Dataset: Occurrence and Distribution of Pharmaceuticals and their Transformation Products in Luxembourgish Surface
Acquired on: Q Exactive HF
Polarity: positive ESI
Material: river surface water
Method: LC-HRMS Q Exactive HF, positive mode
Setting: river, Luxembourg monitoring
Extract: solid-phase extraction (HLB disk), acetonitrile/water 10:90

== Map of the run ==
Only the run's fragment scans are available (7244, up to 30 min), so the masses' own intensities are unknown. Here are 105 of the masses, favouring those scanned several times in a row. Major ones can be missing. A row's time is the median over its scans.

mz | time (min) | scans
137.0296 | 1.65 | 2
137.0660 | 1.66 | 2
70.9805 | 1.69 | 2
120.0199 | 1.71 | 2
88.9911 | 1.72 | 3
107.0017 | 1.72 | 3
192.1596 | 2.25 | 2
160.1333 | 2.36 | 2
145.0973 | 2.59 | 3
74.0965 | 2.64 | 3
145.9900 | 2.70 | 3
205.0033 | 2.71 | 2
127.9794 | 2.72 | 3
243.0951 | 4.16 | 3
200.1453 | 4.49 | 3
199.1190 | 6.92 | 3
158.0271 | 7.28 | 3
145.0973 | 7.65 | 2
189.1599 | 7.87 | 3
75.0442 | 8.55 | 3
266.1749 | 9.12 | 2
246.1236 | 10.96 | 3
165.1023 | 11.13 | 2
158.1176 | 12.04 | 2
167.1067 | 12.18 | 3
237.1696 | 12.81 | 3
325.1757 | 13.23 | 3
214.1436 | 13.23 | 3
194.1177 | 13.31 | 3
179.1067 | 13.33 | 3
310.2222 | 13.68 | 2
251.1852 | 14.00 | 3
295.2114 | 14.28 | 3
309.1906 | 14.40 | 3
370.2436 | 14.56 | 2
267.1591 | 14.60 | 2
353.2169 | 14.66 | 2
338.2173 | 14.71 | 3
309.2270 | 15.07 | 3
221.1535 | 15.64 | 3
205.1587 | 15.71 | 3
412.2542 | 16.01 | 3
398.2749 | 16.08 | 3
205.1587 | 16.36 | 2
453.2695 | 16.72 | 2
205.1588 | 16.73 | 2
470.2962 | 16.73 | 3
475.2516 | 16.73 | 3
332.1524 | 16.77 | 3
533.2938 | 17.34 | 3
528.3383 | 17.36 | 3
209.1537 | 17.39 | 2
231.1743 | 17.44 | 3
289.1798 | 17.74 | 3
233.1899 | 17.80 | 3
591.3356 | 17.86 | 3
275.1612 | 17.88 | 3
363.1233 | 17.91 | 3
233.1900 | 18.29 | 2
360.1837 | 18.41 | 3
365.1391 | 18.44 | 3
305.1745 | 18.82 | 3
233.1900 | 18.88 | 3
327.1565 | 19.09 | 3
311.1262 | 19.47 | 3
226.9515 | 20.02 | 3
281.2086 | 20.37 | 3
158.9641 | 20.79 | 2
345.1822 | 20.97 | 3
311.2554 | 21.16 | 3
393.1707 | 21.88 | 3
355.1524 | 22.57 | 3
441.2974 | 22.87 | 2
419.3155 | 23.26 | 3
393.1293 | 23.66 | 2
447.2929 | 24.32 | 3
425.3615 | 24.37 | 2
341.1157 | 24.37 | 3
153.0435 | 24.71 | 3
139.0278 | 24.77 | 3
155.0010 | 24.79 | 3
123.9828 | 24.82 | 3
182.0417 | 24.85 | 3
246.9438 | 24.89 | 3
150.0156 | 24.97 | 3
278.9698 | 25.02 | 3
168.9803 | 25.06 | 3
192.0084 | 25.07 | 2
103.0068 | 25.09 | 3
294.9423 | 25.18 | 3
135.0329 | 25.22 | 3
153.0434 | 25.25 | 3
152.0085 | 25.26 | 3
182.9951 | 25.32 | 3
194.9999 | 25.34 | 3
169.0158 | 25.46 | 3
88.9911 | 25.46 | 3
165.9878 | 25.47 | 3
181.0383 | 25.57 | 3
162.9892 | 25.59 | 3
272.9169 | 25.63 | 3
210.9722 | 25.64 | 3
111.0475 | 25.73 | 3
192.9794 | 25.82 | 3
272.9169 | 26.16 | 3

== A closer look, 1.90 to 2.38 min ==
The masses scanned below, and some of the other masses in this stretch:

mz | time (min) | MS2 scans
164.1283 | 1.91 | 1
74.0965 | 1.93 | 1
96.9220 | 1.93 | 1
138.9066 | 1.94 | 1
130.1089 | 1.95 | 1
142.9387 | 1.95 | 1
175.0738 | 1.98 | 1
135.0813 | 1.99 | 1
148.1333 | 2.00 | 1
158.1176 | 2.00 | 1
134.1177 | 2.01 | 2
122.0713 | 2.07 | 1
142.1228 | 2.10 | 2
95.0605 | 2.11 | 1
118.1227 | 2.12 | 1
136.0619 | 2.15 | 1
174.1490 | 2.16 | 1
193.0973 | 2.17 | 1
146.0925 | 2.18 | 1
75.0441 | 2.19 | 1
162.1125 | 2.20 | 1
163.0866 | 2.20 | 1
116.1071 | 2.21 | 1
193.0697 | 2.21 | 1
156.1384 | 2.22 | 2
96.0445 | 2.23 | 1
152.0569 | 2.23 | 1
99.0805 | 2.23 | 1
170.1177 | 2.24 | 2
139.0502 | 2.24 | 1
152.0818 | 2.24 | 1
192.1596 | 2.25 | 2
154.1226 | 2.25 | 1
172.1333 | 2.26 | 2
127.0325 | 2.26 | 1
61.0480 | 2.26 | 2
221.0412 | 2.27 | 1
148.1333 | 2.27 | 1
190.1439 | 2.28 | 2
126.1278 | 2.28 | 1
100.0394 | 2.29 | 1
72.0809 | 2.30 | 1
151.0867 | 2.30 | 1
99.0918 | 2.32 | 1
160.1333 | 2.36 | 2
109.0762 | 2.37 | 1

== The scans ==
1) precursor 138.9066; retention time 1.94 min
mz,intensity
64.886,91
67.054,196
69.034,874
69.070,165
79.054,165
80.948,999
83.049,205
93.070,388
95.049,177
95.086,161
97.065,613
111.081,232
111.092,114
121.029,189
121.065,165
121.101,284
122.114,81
Not annotated.

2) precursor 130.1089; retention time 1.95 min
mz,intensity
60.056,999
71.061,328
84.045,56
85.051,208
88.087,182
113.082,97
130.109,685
C4H12N5+; most likely C4H11N5 as [M+H]+. No structure assigned.
Peak formulas, by exact mass:
- 71.061 C3H7N2+ (loss of CH5N3)
- 88.087 C3H10N3+ (loss of CH2N2)
- 113.082 C4H9N4+ (loss of NH3)
- 130.109 precursor

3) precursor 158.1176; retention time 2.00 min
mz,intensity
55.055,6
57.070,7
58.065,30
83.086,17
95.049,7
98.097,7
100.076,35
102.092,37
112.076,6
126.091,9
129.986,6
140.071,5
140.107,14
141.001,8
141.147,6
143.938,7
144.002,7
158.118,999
The ion is C8H16NO2+.
Peak formulas, by exact mass:
- 55.055 C4H7+ (loss of C4H9NO2)
- 57.070 C4H9+ (loss of C4H7NO2)
- 58.065 C3H8N+ (loss of C5H8O2)
- 83.086 C6H11+ (loss of C2H5NO2)
- 95.049 C6H7O+
- 98.097 C6H12N+ (loss of C2H4O2)
- 100.076 C5H10NO+ (loss of C3H6O)
- 102.092 C5H12NO+ (loss of C3H4O)
- 112.076 C6H10NO+ (loss of C2H6O)
- 126.091 C7H12NO+ (loss of CH4O)
- 140.107 C8H14NO+ (loss of H2O)
- 158.118 precursor

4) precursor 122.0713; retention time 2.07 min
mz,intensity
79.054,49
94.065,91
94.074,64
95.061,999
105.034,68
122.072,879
The ion is C6H8N3+.
Peak formulas, by exact mass:
- 95.061 C5H7N2+ (loss of HCN)
- 122.072 precursor

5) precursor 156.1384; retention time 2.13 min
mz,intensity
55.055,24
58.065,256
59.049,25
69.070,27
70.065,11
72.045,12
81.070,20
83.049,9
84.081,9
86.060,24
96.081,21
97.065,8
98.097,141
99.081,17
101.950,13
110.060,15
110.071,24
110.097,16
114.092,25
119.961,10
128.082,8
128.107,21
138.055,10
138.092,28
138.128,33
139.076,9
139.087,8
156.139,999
The ion is C9H18NO+. Possibly formed in the source.
Peak formulas, by exact mass:
- 55.055 C4H7+ (loss of C5H11NO)
- 58.065 C3H8N+ (loss of C6H10O)
- 59.049 C3H7O+ (loss of C6H11N)
- 69.070 C5H9+ (loss of C4H9NO)
- 70.065 C4H8N+ (loss of C5H10O)
- 72.045 C3H6NO+ (loss of C6H12)
- 81.070 C6H9+ (loss of C3H9NO)
- 86.060 C4H8NO+ (loss of C5H10)
- 96.081 C6H10N+ (loss of C3H8O)
- 98.097 C6H12N+ (loss of C3H6O)
- 99.081 C6H11O+ (loss of C3H7N)
- 110.097 C7H12N+ (loss of C2H6O)
- 114.092 C6H12NO+ (loss of C3H6)
- 128.107 C7H14NO+ (loss of C2H4)
- 138.128 C9H16N+ (loss of H2O)
- 156.139 precursor

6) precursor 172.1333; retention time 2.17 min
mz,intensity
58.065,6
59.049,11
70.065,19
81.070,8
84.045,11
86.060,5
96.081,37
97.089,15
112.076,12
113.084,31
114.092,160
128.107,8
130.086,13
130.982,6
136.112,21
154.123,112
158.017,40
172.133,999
The ion is C9H18NO2+.
Peak formulas, by exact mass:
- 59.049 C3H7O+ (loss of C6H11NO)
- 70.065 C4H8N+ (loss of C5H10O2)
- 81.070 C6H9+ (loss of C3H9NO2)
- 84.045 C4H6NO+ (loss of C5H12O)
- 96.081 C6H10N+ (loss of C3H8O2)
- 112.076 C6H10NO+ (loss of C3H8O)
- 114.092 C6H12NO+ (loss of C3H6O)
- 128.107 C7H14NO+ (loss of C2H4O)
- 130.086 C6H12NO2+ (loss of C3H6)
- 136.112 C9H14N+ (loss of 2 H2O)
- 154.123 C9H16NO+ (loss of H2O)
- 172.133 precursor

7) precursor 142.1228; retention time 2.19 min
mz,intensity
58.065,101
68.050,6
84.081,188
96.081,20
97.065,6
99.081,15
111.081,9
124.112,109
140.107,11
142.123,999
The ion is C8H16NO+.
Peak formulas, by exact mass:
- 58.065 C3H8N+ (loss of C5H8O)
- 84.081 C5H10N+ (loss of C3H6O)
- 96.081 C6H10N+ (loss of C2H6O)
- 99.081 C6H11O+ (loss of C2H5N)
- 111.081 C7H11O+ (loss of CH5N)
- 124.112 C8H14N+ (loss of H2O)
- 142.123 precursor

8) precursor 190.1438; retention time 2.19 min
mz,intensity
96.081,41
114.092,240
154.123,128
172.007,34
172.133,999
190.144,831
C9H20NO3+; most likely C9H19NO3 as [M+H]+. No structure assigned.
Peak formulas, by exact mass:
- 96.081 C6H10N+
- 114.092 C6H12NO+ (loss of C3H8O2)
- 154.123 C9H16NO+ (loss of 2 H2O)
- 172.133 C9H18NO2+ (loss of H2O)
- 190.144 precursor

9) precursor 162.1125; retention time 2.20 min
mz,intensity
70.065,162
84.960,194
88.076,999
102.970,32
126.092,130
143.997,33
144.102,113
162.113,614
The ion is C7H16NO3+.
Peak formulas, by exact mass:
- 70.065 C4H8N+ (loss of C3H8O3)
- 88.076 C4H10NO+ (loss of C3H6O2)
- 126.092 C7H12NO+ (loss of 2 H2O)
- 144.102 C7H14NO2+ (loss of H2O)
- 162.113 precursor

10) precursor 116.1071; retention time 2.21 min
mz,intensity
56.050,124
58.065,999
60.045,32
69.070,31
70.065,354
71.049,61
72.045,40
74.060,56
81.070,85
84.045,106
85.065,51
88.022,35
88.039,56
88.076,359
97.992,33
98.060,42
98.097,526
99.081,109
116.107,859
The ion is C6H14NO+.
Peak formulas, by exact mass:
- 56.050 C3H6N+ (loss of C3H8O)
- 58.065 C3H8N+ (loss of C3H6O)
- 70.065 C4H8N+ (loss of C2H6O)
- 71.049 C4H7O+ (loss of C2H7N)
- 72.045 C3H6NO+ (loss of C3H8)
- 74.060 C3H8NO+ (loss of C3H6)
- 81.070 C6H9+ (loss of H2O + NH3)
- 85.065 C5H9O+ (loss of CH5N)
- 88.076 C4H10NO+ (loss of C2H4)
- 98.097 C6H12N+ (loss of H2O)
- 99.081 C6H11O+ (loss of NH3)
- 116.107 precursor

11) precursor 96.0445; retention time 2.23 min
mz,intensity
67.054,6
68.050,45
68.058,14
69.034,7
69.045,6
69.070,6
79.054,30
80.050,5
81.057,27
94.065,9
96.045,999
Ion formula probably C5H6NO+. Possibly formed in the source.

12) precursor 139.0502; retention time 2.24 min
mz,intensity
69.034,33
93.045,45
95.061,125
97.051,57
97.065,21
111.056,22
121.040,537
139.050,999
[M+H]+ of C6H6N2O2. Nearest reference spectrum Urocanic acid, O=C(O)C=Cc1cnc[nH]1; the fit is partial, so an isomer is as likely.
Peak formulas, by exact mass:
- 93.045 C5H5N2+ (loss of CH2O2)
- 95.061 C5H7N2+ (loss of CO2)
- 121.040 C6H5N2O+ (loss of H2O)
- 139.050 precursor

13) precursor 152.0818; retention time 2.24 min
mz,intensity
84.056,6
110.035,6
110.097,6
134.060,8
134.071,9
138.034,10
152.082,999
C7H10N3O+; most likely C7H9N3O as [M+H]+. No structure assigned.

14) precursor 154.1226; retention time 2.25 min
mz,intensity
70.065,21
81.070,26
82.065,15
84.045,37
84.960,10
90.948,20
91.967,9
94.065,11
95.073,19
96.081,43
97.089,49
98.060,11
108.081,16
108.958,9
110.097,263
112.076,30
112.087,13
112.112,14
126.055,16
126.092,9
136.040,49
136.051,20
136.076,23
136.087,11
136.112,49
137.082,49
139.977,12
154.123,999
The ion is C9H16NO+.
Peak formulas, by exact mass:
- 70.065 C4H8N+ (loss of C5H8O)
- 81.070 C6H9+ (loss of C3H7NO)
- 82.065 C5H8N+ (loss of C4H8O)
- 84.045 C4H6NO+ (loss of C5H10)
- 94.065 C6H8N+ (loss of C3H8O)
- 96.081 C6H10N+ (loss of C3H6O)
- 98.060 C5H8NO+ (loss of C4H8)
- 108.081 C7H10N+ (loss of C2H6O)
- 110.097 C7H12N+ (loss of C2H4O)
- 112.076 C6H10NO+ (loss of C3H6)
- 112.112 C7H14N+ (loss of C2H2O)
- 136.112 C9H14N+ (loss of H2O)
- 154.123 precursor

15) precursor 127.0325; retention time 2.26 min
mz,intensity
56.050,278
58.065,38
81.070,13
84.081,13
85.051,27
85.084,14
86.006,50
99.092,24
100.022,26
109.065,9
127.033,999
Ranked ion formulas (unconfirmed): C5H7N2S+, score 0.39.

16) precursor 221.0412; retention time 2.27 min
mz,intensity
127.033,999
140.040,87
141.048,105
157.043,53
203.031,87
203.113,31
Ion formula probably C7H13N2O2S2+.
Ranked candidates for C7H12N2O2S2 [M+H]+:
- N-(5-propan-2-yl-1,3-thiazol-2-yl)methanesulfonamide, CC(C)c1cnc(NS(C)(=O)=O)s1 (16%)
- other (84%)
Peak formulas, by exact mass:
- 127.033 C5H7N2S+ (loss of C2H6O2S)
- 141.048 C6H9N2S+ (loss of CH4O2S)
- 157.043 C6H9N2OS+ (loss of CH4OS)
- 203.031 C7H11N2OS2+ (loss of H2O)

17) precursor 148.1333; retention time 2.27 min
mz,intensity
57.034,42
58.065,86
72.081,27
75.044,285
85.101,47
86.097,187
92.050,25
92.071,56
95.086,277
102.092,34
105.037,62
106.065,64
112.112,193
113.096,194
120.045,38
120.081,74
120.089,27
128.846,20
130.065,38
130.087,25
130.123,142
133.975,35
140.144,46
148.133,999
The ion is C7H18NO2+.
Peak formulas, by exact mass:
- 57.034 C3H5O+
- 58.065 C3H8N+ (loss of C4H10O2)
- 72.081 C4H10N+ (loss of C3H8O2)
- 75.044 C3H7O2+ (loss of C4H11N)
- 85.101 C6H13+ (loss of CH5NO2)
- 86.097 C5H12N+ (loss of C2H6O2)
- 92.071 C3H10NO2+ (loss of C4H8)
- 95.086 C7H11+ (loss of 2 H2O + NH3)
- 102.092 C5H12NO+ (loss of C2H6O)
- 112.112 C7H14N+ (loss of 2 H2O)
- 113.096 C7H13O+ (loss of H2O + NH3)
- 130.123 C7H16NO+ (loss of H2O)
- 148.133 precursor

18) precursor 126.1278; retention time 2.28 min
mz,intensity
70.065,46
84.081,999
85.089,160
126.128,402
The ion is C8H16N+. Likely class: Organonitrogen compounds.
Ranked candidates for C8H16N [M]+:
- dimethyl-bis(prop-2-enyl)azanium, C=CC[N+](C)(C)CC=C (40%)
- other (60%)
Peak formulas, by exact mass:
- 70.065 C4H8N+ (loss of C4H8)
- 84.081 C5H10N+ (loss of C3H6)
- 126.128 precursor

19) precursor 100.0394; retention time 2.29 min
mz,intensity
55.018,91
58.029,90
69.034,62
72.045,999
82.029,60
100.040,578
The ion is C4H6NO2+.
Peak formulas, by exact mass:
- 55.018 C3H3O+ (loss of CH3NO)
- 58.029 C2H4NO+ (loss of C2H2O)
- 72.045 C3H6NO+ (loss of CO)
- 82.029 C4H4NO+ (loss of H2O)
- 100.040 precursor

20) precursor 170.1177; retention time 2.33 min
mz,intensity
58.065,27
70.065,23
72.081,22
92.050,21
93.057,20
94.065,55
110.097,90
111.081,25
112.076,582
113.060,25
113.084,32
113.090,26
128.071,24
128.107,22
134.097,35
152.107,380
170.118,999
C9H16NO2+; most likely C9H15NO2 as [M+H]+. No structure assigned.
Peak formulas, by exact mass:
- 58.065 C3H8N+ (loss of C6H8O2)
- 94.065 C6H8N+ (loss of C3H8O2)
- 110.097 C7H12N+ (loss of C2H4O2)
- 111.081 C7H11O+ (loss of C2H5NO)
- 112.076 C6H10NO+ (loss of C3H6O)
- 113.060 C6H9O2+ (loss of C3H7N)
- 128.071 C6H10NO2+ (loss of C3H6)
- 134.097 C9H12N+ (loss of 2 H2O)
- 152.107 C9H14NO+ (loss of H2O)
- 170.118 precursor

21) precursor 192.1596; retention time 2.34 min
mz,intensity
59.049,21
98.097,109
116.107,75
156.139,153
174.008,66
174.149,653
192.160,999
Putatively Triisopropanolamine (C9H21NO3, [M+H]+): CC(O)CN(CC(C)O)CC(C)O.
Peak formulas, by exact mass:
- 59.049 C3H7O+ (loss of C6H15NO2)
- 98.097 C6H12N+
- 116.107 C6H14NO+ (loss of C3H8O2)
- 156.139 C9H18NO+ (loss of 2 H2O)
- 174.149 C9H20NO2+ (loss of H2O)
- 192.160 precursor

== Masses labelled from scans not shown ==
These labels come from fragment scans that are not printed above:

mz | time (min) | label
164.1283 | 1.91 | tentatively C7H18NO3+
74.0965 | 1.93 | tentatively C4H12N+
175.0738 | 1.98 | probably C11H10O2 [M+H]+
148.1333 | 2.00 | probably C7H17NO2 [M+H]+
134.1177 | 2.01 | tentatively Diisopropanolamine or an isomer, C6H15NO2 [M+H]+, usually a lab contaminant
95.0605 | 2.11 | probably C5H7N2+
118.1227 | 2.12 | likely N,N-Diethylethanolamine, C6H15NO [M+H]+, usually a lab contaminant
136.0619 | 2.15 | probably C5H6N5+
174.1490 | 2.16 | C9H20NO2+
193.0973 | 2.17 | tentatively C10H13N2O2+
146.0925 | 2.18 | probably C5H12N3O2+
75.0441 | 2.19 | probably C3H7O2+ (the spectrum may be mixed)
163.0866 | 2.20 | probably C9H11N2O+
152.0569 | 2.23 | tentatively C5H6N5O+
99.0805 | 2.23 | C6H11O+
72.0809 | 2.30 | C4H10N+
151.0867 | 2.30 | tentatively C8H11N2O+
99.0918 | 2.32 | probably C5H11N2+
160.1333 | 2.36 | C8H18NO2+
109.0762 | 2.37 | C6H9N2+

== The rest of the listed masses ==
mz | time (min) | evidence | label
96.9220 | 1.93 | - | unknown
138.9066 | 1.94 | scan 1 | unknown
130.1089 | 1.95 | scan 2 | probably C4H11N5 [M+H]+
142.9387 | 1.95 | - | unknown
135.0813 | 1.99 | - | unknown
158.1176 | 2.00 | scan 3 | C8H16NO2+
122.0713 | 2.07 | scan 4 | C6H8N3+
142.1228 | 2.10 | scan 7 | C8H16NO+
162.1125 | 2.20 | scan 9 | C7H16NO3+
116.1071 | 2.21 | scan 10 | C6H14NO+
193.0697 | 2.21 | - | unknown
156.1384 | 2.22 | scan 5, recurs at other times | C9H18NO+ (perhaps background, or a peak's tail)
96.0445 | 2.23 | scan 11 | tentatively C5H6NO+
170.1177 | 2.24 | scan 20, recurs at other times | probably C9H15NO2 [M+H]+ (perhaps background, or a peak's tail)
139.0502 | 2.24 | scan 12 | tentatively Urocanic acid or an isomer, C6H6N2O2 [M+H]+
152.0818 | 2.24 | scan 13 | probably C7H9N3O [M+H]+
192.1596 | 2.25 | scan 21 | putatively Triisopropanolamine, C9H21NO3 [M+H]+, usually a lab contaminant
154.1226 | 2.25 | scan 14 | C9H16NO+
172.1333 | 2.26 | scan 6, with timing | probably [M+H-H2O]+ of the molecule that gives 190.1439 (C9H19NO3)
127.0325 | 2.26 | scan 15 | unknown
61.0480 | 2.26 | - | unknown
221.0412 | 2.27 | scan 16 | tentatively C7H13N2O2S2+
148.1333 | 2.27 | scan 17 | C7H18NO2+
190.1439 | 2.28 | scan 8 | probably C9H19NO3 [M+H]+
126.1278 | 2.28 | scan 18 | C8H16N+
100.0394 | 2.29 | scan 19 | C4H6NO2+

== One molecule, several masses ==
- At 2.28 min, 2 masses probably come from one molecule, C9H19NO3: 190.1439 [M+H]+ and 172.1333 [M+H-H2O]+.